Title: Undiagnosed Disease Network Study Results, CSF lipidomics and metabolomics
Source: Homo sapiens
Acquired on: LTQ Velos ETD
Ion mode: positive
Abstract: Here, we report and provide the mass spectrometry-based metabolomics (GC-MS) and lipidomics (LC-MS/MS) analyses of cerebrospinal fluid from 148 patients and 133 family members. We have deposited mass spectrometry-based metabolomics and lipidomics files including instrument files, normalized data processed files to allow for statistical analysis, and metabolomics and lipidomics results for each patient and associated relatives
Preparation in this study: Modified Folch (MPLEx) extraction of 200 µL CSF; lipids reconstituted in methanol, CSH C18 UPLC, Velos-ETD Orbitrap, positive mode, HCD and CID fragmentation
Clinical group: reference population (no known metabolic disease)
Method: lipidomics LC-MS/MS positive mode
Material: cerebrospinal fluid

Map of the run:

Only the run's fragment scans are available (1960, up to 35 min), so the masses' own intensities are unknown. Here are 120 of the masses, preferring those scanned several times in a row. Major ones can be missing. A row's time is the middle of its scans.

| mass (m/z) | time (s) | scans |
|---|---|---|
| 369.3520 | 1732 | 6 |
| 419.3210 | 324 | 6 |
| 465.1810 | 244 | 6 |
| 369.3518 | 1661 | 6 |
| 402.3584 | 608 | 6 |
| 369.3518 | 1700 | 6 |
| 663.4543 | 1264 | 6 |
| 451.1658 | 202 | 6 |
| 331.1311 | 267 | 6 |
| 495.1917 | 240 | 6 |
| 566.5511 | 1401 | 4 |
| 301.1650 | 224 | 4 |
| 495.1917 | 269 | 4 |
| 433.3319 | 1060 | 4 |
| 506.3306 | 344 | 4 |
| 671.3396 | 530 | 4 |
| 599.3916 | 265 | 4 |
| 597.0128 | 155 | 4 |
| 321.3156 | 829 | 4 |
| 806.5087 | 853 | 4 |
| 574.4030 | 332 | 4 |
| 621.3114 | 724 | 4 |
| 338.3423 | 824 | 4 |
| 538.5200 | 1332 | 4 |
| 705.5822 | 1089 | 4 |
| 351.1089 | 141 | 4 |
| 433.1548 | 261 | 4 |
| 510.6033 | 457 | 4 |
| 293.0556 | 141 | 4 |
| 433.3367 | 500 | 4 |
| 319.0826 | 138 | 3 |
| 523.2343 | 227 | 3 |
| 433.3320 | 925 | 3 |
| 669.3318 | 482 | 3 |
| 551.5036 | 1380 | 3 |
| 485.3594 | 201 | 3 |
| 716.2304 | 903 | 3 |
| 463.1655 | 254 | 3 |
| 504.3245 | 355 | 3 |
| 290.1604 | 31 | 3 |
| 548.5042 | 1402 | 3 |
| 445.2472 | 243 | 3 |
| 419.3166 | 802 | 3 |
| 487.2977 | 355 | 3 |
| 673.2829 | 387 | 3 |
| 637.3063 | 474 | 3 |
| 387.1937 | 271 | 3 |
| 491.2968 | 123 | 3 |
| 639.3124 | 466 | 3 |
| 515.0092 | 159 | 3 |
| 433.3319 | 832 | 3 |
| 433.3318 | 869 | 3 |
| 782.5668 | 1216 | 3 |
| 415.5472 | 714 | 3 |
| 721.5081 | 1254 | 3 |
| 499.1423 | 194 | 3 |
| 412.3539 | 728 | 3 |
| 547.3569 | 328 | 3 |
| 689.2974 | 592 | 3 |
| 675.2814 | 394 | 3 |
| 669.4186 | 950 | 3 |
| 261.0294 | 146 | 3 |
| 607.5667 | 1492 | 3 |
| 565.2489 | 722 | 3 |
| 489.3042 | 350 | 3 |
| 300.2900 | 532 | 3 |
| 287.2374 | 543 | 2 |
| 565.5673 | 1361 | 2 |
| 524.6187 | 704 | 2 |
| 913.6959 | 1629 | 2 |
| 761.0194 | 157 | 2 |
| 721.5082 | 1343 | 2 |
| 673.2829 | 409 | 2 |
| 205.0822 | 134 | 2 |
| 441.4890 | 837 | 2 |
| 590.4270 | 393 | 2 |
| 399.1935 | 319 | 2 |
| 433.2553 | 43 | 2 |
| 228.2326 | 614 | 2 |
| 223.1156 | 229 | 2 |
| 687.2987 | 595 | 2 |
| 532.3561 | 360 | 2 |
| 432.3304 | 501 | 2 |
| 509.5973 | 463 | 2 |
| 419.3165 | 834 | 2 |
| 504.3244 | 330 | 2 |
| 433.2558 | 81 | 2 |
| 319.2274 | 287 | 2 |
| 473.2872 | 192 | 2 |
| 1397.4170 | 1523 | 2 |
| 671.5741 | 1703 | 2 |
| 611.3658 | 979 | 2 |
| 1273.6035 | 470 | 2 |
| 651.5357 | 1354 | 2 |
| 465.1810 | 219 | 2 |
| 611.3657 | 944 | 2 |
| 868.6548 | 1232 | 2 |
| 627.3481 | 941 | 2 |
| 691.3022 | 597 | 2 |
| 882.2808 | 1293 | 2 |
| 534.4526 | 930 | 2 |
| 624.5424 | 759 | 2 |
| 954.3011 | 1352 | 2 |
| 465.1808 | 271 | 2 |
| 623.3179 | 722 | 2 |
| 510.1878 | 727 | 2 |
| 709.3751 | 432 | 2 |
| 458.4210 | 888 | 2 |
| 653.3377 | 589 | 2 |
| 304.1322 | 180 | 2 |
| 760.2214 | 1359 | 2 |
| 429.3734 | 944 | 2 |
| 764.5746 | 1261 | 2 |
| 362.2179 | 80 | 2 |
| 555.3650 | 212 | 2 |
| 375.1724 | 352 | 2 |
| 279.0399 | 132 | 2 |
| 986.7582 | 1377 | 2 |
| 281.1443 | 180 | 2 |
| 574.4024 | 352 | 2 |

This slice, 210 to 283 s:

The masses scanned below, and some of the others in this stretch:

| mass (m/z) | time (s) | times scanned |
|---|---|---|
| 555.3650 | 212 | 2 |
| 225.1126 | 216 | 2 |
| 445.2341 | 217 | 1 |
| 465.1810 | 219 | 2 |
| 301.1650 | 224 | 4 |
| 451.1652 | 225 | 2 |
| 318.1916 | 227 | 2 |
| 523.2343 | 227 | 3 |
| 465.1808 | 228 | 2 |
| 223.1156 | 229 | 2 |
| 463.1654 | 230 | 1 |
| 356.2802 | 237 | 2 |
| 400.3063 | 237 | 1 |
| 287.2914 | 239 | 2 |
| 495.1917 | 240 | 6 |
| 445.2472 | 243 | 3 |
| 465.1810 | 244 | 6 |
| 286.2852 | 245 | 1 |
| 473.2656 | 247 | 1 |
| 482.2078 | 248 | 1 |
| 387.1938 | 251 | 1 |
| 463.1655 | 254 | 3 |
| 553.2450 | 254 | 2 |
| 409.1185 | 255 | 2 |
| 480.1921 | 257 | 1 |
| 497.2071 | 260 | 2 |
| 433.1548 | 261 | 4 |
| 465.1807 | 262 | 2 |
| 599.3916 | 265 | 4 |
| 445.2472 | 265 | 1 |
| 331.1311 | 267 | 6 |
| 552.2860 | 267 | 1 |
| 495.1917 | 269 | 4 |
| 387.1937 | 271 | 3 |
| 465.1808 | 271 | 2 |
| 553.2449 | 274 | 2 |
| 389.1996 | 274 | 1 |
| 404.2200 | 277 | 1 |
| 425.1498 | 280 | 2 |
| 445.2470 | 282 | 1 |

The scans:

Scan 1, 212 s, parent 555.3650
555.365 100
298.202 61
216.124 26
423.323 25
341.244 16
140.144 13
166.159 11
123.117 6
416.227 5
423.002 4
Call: Ion C29H51N2O8+, likely [M+H]+ of C29H50N2O8; structure open. This scan alone may not settle the call. Estimated probability 0.82.
Assigned peaks: m/z 555.365 C29H51N2O8+ (precursor) | m/z 423.323 C24H43N2O4+ (C5H8O4 lost) | m/z 416.227 C20H34NO8+ (C9H17N lost) | m/z 341.244 C18H33N2O4+ | m/z 298.202 C16H28NO4+ | m/z 216.124 C10H18NO4+ | m/z 166.159 C11H20N+ | m/z 140.144 C9H18N+ | m/z 123.117 C9H15+

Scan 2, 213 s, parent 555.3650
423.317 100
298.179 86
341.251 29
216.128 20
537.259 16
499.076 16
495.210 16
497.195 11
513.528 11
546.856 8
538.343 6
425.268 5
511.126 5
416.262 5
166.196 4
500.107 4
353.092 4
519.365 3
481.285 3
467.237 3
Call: Ion C29H51N2O8+, likely [M+H]+ of C29H50N2O8; structure open. This scan alone may not settle the call. Estimated probability 0.82.
Assigned peaks: m/z 425.268 C27H37O4+ | m/z 298.179 C19H24NO2+

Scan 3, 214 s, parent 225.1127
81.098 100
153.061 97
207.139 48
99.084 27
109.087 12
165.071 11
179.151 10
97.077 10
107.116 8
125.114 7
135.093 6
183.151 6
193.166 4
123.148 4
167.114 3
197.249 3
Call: Best ion formula, uncertain: C12H17O4+. This scan alone may not settle the call. Some main peaks are unassigned, so the spectrum may be mixed.

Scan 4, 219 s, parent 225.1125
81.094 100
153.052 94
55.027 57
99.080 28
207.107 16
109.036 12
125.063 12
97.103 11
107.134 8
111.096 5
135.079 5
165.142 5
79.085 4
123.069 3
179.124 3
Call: Best ion formula, uncertain: C12H17O4+. This scan alone may not settle the call. Some main peaks are unassigned, so the spectrum may be mixed.

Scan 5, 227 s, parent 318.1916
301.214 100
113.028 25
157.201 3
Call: Ion formula C15H28NO6+; adduct and structure open. This scan alone may not settle the call. Some main peaks are unassigned, so the spectrum may be mixed.

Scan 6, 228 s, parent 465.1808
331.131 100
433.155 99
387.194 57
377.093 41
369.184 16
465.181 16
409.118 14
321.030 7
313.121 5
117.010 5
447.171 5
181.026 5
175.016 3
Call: Candidate ion formulas, none certain: C20H35O8P2+ 0.50. Precursor loses CH4O to 433.155, C4H8 to 409.118.

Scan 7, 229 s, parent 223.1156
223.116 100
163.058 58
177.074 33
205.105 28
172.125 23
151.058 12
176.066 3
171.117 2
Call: Ion formula C13H19OS+; adduct and structure open. Estimated probability 1.00.
Assigned peaks: m/z 223.116 C13H19OS+ (precursor) | m/z 205.105 C13H17S+ (H2O lost) | m/z 177.074 C11H13S+ (C2H6O lost) | m/z 172.125 C13H16+• | m/z 163.058 C10H11S+ (C3H8O lost) | m/z 151.058 C9H11S+ (C4H8O lost)

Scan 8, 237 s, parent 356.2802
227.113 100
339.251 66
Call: Ion formula C20H38NO4+; adduct and structure open. This scan alone may not settle the call.

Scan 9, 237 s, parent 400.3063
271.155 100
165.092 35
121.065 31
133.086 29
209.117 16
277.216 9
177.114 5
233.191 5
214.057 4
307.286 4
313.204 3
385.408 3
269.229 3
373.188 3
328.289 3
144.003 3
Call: Tentatively Triton X-45(n=4), CC(C)(C)CC(C)(C)c1ccc(OCCOCCOCCOCCO)cc1 or a related isomer (C22H38O5, [M+NH4]+). Estimated probability 0.52.
Possible structures for C22H38O5 [M+NH4]+ (probability): Triton X-45(n=4), CC(C)(C)CC(C)(C)c1ccc(OCCOCCOCCOCCO)cc1, p=42% | CCCCCC(C)(C)c1ccc(OCCOCCOCCOCCO)cc1, p=4% | something else, p=54%
Assigned peaks: m/z 271.155 C14H23O5+ (C8H19N lost) | m/z 209.117 C12H17O3+ | m/z 165.092 C10H13O2+ | m/z 121.065 C8H9O+

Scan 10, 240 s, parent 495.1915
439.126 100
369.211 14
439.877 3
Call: Candidate ion formulas, none certain: C21H37O9P2+ 0.21. Precursor loses C4H8 to 439.126.

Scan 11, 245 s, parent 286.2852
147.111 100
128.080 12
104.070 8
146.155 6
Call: By mass alone: 146.155 C8H20NO+.

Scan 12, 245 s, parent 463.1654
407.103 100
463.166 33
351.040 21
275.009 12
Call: Candidate ion formulas, none certain: C21H27N4O6S+ 0.16. Precursor loses C4H8 to 407.103.

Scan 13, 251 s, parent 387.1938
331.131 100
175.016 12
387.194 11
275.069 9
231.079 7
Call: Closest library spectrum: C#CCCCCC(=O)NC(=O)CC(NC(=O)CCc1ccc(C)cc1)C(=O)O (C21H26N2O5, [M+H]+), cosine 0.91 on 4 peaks; too weak to name it. Candidate ion formulas, none certain: C19H32O6P+ 0.42. Precursor loses C4H8 to 331.131.

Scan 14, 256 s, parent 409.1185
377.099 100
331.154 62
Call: Reads as metal adduct ion. This scan alone may not settle the call. Estimated probability 0.79.

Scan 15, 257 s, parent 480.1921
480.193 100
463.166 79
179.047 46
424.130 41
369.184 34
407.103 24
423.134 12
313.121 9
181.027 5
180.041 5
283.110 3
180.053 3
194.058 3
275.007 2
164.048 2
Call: Candidate ion formulas, none certain: C29H26N3O4+ 0.63; C24H31N3NaO4S+ 0.14. Under C29H26N3O4+: fragment formulas: 463.166 C29H23N2O4+, 424.130 C25H18N3O4+, 423.134 C26H19N2O4+, 407.103 C25H15N2O4+, 283.110 C16H15N2O3+, 180.041 C7H6N3O3+. Precursor loses NH3 to 463.166, C4H8 to 424.130.

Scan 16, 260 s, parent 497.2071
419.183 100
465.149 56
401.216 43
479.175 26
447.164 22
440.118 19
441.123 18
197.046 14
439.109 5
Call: Best ion formula, uncertain: C25H30ClN6O3+. This scan alone may not settle the call. Some main peaks are unassigned, so the spectrum may be mixed.

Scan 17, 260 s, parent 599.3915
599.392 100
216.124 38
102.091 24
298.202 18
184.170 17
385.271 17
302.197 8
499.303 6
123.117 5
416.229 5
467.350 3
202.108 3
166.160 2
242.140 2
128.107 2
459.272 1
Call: Candidate ion formulas, none certain: C31H55N2O9+ 0.10. By mass alone: 166.160 C11H20N+, 123.117 C9H15+.

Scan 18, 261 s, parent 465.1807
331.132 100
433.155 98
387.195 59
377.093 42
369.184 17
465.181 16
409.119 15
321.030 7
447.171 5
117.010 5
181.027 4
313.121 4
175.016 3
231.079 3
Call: Candidate ion formulas, none certain: C20H35O8P2+ 0.48. Precursor loses CH4O to 433.155, C4H8 to 409.119.

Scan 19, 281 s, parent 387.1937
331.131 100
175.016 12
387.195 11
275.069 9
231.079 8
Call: Candidate ion formulas, none certain: C19H32O6P+ 0.42. Precursor loses C4H8 to 331.131.

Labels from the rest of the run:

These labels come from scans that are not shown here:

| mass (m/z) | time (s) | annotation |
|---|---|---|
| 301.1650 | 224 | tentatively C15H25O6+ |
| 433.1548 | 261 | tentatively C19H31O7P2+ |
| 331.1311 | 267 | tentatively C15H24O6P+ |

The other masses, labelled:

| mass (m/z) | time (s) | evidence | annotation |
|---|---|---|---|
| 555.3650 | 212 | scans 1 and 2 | probably C29H50N2O8 [M+H]+ |
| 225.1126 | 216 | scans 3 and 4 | tentatively C12H17O4+ (the spectrum may be mixed) |
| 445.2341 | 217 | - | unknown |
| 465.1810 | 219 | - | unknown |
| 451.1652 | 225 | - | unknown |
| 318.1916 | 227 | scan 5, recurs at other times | probably C15H28NO6+ (the spectrum may be mixed) (perhaps background, or a peak's tail) |
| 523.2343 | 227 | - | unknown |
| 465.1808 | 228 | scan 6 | unknown |
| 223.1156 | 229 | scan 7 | C13H19OS+ |
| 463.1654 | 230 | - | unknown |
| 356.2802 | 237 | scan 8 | probably C20H38NO4+ |
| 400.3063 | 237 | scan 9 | tentatively Triton X-45(n=4) or an isomer, C22H38O5 [M+NH4]+, usually a lab contaminant |
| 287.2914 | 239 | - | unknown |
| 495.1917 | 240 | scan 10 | unknown |
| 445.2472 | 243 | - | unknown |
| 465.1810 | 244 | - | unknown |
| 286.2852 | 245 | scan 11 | unknown |
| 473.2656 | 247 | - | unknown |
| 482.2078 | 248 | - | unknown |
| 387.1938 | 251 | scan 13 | unknown |
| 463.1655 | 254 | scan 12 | unknown |
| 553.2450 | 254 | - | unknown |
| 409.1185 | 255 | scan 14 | probably a metal adduct ion |
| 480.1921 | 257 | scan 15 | unknown |
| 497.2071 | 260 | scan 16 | tentatively C25H30ClN6O3+ (the spectrum may be mixed) |
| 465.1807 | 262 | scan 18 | unknown |
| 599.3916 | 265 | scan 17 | unknown |
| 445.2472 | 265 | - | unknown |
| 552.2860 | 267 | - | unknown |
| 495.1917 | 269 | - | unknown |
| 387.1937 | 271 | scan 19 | unknown |
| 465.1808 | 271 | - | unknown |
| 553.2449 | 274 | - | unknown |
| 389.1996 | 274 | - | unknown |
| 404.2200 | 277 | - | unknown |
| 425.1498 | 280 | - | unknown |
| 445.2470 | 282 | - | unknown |